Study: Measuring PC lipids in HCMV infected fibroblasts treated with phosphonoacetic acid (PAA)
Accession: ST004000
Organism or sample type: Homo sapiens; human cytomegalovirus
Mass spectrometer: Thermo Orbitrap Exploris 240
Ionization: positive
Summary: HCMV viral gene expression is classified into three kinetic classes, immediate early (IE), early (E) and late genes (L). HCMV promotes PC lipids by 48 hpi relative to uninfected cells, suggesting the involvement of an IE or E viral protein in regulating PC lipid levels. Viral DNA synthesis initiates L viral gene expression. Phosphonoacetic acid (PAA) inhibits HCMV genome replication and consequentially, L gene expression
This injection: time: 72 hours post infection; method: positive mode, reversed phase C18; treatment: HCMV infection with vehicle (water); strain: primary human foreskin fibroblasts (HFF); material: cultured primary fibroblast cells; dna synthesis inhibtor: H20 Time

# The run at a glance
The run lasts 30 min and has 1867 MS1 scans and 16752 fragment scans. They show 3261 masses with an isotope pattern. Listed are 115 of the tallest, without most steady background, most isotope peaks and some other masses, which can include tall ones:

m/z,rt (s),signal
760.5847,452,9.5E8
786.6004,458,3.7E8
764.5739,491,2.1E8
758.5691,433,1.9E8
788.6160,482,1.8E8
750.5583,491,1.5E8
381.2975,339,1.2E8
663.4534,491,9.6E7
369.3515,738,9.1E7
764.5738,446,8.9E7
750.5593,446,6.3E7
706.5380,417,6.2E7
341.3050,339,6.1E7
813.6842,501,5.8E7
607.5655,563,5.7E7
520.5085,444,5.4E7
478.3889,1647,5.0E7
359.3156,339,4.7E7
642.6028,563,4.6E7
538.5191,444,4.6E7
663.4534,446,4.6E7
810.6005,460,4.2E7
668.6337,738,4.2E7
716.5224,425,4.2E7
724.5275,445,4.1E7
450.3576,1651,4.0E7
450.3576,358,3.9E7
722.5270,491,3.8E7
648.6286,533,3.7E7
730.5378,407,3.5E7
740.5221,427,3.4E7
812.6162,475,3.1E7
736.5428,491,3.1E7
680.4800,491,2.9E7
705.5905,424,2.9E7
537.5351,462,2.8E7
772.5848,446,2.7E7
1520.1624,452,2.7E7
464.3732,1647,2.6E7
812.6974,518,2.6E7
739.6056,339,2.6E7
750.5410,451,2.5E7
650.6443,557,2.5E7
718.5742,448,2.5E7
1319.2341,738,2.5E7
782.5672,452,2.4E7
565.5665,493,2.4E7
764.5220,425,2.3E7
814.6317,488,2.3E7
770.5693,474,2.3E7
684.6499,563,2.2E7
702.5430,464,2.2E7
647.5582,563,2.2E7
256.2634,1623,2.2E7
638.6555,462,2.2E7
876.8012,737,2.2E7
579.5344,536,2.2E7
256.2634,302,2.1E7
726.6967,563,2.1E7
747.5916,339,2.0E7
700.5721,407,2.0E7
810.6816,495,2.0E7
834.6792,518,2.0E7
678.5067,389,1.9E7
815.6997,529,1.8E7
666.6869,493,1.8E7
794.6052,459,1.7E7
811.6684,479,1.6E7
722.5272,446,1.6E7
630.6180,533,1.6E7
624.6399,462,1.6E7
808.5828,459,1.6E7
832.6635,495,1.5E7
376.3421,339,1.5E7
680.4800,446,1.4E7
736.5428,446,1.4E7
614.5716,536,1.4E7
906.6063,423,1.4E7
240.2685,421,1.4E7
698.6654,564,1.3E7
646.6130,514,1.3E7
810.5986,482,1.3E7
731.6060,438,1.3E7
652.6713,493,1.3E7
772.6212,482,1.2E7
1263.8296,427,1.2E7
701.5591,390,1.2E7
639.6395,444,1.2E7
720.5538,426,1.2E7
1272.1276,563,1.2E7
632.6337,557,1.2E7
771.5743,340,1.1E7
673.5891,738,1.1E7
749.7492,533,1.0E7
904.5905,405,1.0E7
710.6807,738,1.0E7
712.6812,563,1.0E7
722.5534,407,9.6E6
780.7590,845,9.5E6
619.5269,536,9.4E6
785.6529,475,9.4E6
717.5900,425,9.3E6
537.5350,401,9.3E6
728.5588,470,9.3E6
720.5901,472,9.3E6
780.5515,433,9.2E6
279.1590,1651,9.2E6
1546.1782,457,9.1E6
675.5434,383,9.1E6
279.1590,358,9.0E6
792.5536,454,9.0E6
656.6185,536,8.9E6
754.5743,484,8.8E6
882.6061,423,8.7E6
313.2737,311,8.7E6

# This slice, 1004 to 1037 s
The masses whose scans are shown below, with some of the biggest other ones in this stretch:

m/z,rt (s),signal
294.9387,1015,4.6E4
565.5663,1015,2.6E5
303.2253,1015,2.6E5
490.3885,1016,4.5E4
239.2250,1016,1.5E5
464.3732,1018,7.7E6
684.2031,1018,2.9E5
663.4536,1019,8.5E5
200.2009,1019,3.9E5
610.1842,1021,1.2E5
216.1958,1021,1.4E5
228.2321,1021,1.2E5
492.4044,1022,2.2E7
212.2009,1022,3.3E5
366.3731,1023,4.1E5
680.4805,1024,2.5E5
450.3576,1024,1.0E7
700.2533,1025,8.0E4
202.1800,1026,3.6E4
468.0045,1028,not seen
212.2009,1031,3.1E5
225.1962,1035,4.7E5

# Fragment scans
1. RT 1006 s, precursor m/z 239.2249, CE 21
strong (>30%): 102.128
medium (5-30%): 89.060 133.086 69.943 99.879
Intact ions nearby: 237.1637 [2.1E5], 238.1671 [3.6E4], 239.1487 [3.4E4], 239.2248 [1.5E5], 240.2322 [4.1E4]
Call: Not annotated.

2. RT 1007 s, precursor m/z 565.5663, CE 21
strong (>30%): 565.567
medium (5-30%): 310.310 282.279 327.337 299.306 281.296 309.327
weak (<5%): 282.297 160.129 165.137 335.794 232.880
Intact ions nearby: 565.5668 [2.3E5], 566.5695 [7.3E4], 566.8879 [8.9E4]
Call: Likely N-[2-(hexadecanoylamino)ethyl]octadecanamide, CCCCCCCCCCCCCCCCCC(=O)NCCNC(=O)CCCCCCCCCCCCCCC or a close isomer (C36H72N2O2, [M+H]+). Confidence 0.72.
Peaks:
m/z 281.296 C18H37N2+
m/z 282.279 C18H36NO+
m/z 299.306 C18H39N2O+
m/z 309.327 C20H41N2+
m/z 310.310 C20H40NO+
m/z 327.337 C20H43N2O+
m/z 565.567 C36H73N2O2+ precursor

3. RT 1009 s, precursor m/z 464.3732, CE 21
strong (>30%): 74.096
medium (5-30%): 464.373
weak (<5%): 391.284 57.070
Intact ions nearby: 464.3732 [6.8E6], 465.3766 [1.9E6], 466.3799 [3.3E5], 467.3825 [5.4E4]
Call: Best ion formula, uncertain: C28H50NO4+. Confidence 0.78.
Peaks:
m/z 74.096 C4H12N+
m/z 464.373 C28H50NO4+ precursor

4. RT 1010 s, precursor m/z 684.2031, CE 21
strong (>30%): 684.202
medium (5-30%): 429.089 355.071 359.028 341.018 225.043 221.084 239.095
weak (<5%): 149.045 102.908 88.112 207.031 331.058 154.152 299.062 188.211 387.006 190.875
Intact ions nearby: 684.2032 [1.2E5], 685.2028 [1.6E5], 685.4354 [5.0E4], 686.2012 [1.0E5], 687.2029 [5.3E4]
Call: Reads as siloxane background ion. Confidence 0.95.

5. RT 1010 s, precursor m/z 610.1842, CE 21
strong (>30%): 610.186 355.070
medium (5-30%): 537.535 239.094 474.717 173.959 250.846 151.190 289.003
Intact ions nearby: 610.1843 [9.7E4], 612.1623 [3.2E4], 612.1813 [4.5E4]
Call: Reads as siloxane background ion. A better scan would help confirm this. Confidence 0.93.

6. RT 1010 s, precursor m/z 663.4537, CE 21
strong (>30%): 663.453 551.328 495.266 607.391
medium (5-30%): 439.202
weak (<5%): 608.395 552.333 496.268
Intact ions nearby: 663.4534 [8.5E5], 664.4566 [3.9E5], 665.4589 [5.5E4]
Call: Likely Tris(2,4-di-tert-butylphenyl)phosphate, CC(C)(C)c1ccc(OP(=O)(Oc2ccc(C(C)(C)C)cc2C(C)(C)C)Oc2ccc(C(C)(C)C)cc2C(C)(C)C)c(C(C)(C)C)c1 (C42H63O4P, [M+H]+). Confidence 0.81. Class: Organic phosphoric acids and derivatives.
Structure candidates for C42H63O4P [M+H]+, most likely first:
0.81 Tris(2,4-di-tert-butylphenyl)phosphate, CC(C)(C)c1ccc(OP(=O)(Oc2ccc(C(C)(C)C)cc2C(C)(C)C)Oc2ccc(C(C)(C)C)cc2C(C)(C)C)c(C(C)(C)C)c1
0.19 none of these
Peaks:
m/z 439.202 C26H32O4P+
m/z 495.266 C30H40O4P+
m/z 551.328 C34H48O4P+
m/z 607.391 C38H56O4P+ loss of C4H8
m/z 663.453 C42H64O4P+ precursor

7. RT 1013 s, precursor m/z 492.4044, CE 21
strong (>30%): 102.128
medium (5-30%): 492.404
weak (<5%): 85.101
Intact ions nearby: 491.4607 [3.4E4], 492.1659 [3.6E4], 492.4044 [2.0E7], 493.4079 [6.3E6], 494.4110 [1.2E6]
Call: Tentatively CCCCCCNC(=O)CCC(C)C1CCC2C3C(O)CC4CC(O)CCC4(C)C3CC(O)C12C (C30H53NO4, [M+H]+). Confidence 0.51.
Structure candidates for C30H53NO4 [M+H]+, most likely first:
0.51 CCCCCCNC(=O)CCC(C)C1CCC2C3C(O)CC4CC(O)CCC4(C)C3CC(O)C12C
0.04 CCCCCCNC(=O)CCC(C)C1CCC2C3C(O)C(O)C4CC(O)CCC4(C)C3CCC12C (in silico)
0.45 none of these
Peaks:
m/z 85.101 C6H13+
m/z 102.128 C6H16N+
m/z 492.404 C30H54NO4+ precursor

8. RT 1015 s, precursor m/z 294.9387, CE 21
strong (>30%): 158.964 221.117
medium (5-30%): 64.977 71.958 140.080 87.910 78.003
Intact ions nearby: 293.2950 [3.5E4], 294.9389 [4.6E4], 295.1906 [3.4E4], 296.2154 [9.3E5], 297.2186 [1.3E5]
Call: Reads as salt cluster ion. Confidence 0.80.

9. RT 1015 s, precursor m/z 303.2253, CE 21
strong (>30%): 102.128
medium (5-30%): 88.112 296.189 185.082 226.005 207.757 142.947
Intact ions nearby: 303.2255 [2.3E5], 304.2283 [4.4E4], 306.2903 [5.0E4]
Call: No confident match or formula.

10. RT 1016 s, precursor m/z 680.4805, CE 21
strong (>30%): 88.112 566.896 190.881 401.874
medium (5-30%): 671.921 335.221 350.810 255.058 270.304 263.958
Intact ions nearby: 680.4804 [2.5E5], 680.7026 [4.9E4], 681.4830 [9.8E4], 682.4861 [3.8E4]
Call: Composition C42H67NO4P+; not identified further. This ion alone may not settle the call. Much of the strong signal is not assigned to this ion.

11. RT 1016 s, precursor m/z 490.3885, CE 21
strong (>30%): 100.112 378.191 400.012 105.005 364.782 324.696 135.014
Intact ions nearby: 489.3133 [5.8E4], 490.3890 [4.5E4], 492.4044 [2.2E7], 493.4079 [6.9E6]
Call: Best ion formula, uncertain: C30H52NO4+. A better scan would help confirm this. Much of the strong signal is not assigned to this ion.

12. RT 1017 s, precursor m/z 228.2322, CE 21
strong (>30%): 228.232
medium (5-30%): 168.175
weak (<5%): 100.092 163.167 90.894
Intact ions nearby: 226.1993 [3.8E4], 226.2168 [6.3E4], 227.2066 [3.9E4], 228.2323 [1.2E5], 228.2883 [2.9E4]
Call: Composition C14H30NO+; not identified further. Confidence 0.91.
Peaks:
m/z 168.175 C11H22N+ loss of C3H8O
m/z 228.232 C14H30NO+ precursor

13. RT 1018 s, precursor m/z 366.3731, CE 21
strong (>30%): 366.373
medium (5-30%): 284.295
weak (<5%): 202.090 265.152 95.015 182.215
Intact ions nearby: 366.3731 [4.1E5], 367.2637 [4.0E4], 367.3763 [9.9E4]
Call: Composition C24H48NO+; not identified further. Confidence 0.94.
Peaks:
m/z 284.295 C18H38NO+ loss of C6H10
m/z 366.373 C24H48NO+ precursor

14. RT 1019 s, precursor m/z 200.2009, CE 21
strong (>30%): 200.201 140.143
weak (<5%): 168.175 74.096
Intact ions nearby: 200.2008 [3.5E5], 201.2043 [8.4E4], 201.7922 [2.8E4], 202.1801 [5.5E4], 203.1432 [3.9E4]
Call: Composition C12H26NO+; not identified further. Confidence 1.00.
Peaks:
m/z 140.143 C9H18N+ loss of C3H8O
m/z 200.201 C12H26NO+ precursor

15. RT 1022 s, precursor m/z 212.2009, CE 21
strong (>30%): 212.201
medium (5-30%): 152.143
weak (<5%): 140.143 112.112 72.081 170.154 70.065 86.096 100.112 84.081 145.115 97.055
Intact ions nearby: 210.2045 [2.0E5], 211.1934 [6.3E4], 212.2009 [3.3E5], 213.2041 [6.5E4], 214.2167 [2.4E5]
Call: Composition C13H26NO+; not identified further. Confidence 0.99.
Peaks:
m/z 70.065 C4H8N+
m/z 72.081 C4H10N+
m/z 84.081 C5H10N+
m/z 86.096 C5H12N+
m/z 100.112 C6H14N+
m/z 112.112 C7H14N+
m/z 140.143 C9H18N+ loss of C4H8O
m/z 152.143 C10H18N+ loss of C3H8O
m/z 170.154 C10H20NO+ loss of C3H6
m/z 212.201 C13H26NO+ precursor

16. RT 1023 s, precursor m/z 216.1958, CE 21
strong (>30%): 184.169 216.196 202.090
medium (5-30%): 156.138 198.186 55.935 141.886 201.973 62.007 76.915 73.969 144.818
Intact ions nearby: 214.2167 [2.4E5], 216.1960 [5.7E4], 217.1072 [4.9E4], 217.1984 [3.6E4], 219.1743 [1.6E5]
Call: Mass differences fit H2O to 198.186, CH4O to 184.169.

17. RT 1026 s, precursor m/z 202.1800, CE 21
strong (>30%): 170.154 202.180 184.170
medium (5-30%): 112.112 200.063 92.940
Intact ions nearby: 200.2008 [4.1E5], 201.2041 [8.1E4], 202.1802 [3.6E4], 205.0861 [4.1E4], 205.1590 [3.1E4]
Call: Likely formula C11H23NO2 ([M+H]+, ion C11H24NO2+). Confidence 0.96.
Structure candidates for C11H23NO2 [M+H]+, most likely first:
0.11 11-aminoundecanoicacid, NCCCCCCCCCCC(=O)O
0.89 none of these
Peaks:
m/z 112.112 C7H14N+ loss of C4H10O2
m/z 170.154 C10H20NO+ loss of CH4O
m/z 184.170 C11H22NO+ loss of H2O
m/z 202.180 C11H24NO2+ precursor

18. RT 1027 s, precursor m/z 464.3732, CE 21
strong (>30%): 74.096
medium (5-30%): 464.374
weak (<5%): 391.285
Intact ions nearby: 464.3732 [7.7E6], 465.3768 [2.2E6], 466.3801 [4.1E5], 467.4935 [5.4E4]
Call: Best ion formula, uncertain: C28H50NO4+. Confidence 0.78.
Peaks:
m/z 74.096 C4H12N+
m/z 464.374 C28H50NO4+ precursor

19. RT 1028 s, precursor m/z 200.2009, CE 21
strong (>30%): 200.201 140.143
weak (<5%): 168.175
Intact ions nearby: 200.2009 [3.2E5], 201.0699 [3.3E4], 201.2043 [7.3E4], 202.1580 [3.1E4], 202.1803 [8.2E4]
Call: Likely formula C12H25NO ([M+H]+, ion C12H26NO+). Confidence 0.76.
Peaks:
m/z 140.143 C9H18N+ loss of C3H8O
m/z 200.201 C12H26NO+ precursor

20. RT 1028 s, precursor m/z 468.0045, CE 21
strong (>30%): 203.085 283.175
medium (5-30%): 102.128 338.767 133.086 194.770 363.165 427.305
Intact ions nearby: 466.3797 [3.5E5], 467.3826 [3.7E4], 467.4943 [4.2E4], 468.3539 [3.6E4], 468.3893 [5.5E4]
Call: No annotation.

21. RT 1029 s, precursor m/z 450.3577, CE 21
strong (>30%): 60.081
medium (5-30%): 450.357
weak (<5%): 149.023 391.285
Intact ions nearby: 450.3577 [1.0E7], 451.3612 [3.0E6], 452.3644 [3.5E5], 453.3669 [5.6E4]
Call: Composition C27H48NO4+; not identified further. Confidence 0.97.
Peaks:
m/z 60.081 C3H10N+
m/z 149.023 C8H5O3+
m/z 391.285 C24H39O4+ loss of C3H9N
m/z 450.357 C27H48NO4+ precursor

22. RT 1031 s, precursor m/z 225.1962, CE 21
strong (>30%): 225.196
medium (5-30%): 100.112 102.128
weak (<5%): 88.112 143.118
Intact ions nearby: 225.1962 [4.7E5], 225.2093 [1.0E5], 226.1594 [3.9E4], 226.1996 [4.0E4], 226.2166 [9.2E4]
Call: [M+H]+ of C13H24N2O: Dicyclohexylurea, O=C(NC1CCCCC1)NC1CCCCC1. Confidence 0.92. Class: Organic carbonic acids and derivatives.
Structure candidates for C13H24N2O [M+H]+, most likely first:
0.92 Dicyclohexylurea, O=C(NC1CCCCC1)NC1CCCCC1
0.08 none of these
Peaks:
m/z 88.112 C5H14N+
m/z 100.112 C6H14N+ (piece *NC1CCCCC1)
m/z 102.128 C6H16N+
m/z 143.118 C7H15N2O+ (piece *NC(=O)NC1CCCCC1)
m/z 225.196 C13H25N2O+ precursor

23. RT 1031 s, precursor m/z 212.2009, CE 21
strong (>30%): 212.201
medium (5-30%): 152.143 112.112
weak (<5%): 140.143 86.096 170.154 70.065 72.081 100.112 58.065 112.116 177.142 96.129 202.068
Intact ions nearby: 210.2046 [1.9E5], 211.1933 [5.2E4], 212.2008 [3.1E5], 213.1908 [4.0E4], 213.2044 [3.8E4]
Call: Composition C13H26NO+; not identified further. Confidence 0.99.
Peaks:
m/z 58.065 C3H8N+
m/z 70.065 C4H8N+
m/z 72.081 C4H10N+
m/z 86.096 C5H12N+
m/z 100.112 C6H14N+
m/z 112.112 C7H14N+
m/z 140.143 C9H18N+ loss of C4H8O
m/z 152.143 C10H18N+ loss of C3H8O
m/z 170.154 C10H20NO+ loss of C3H6
m/z 212.201 C13H26NO+ precursor

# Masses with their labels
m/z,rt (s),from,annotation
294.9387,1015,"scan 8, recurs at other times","probably a salt cluster ion (perhaps background, or a peak's tail)"
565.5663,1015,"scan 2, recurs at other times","likely N-[2-(hexadecanoylamino)ethyl]octadecanamide or an isomer, C36H72N2O2 [M+H]+, usually a lab contaminant (perhaps background, or a peak's tail)"
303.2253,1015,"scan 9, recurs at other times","unknown (perhaps background, or a peak's tail)"
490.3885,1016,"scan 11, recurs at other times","tentatively C30H52NO4+ (the spectrum may be mixed) (perhaps background, or a peak's tail)"
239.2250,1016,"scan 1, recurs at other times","unknown (perhaps background, or a peak's tail)"
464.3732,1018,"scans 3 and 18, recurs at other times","tentatively C28H50NO4+ (perhaps background, or a peak's tail)"
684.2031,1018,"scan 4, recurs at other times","probably a siloxane background ion (perhaps background, or a peak's tail)"
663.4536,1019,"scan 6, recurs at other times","likely Tris(2,4-di-tert-butylphenyl)phosphate, C42H63O4P [M+H]+, usually a lab contaminant (perhaps background, or a peak's tail)"
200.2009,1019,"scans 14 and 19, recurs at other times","probably C12H25NO [M+H]+ (perhaps background, or a peak's tail)"
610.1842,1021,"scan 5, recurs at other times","probably a siloxane background ion (perhaps background, or a peak's tail)"
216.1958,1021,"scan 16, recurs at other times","unknown (perhaps background, or a peak's tail)"
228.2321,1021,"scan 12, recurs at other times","C14H30NO+ (perhaps background, or a peak's tail)"
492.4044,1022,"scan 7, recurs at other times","tentatively CCCCCCNC(=O)CCC(C)C1CCC2C3C(O)CC4CC(O)CCC4(C)C3CC(O)C12C, C30H53NO4 [M+H]+ (perhaps background, or a peak's tail)"
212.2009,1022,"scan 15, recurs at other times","C13H26NO+ (perhaps background, or a peak's tail)"
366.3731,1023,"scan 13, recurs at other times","C24H48NO+ (perhaps background, or a peak's tail)"
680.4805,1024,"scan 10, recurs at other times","probably C42H67NO4P+ (the spectrum may be mixed) (perhaps background, or a peak's tail)"
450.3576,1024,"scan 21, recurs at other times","C27H48NO4+ (perhaps background, or a peak's tail)"
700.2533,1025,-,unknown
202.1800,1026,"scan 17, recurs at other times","probably C11H23NO2 [M+H]+ (perhaps background, or a peak's tail)"
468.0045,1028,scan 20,unknown
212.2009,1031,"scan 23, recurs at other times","C13H26NO+ (perhaps background, or a peak's tail)"
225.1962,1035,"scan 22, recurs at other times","Dicyclohexylurea, C13H24N2O [M+H]+, usually a lab contaminant (perhaps background, or a peak's tail)"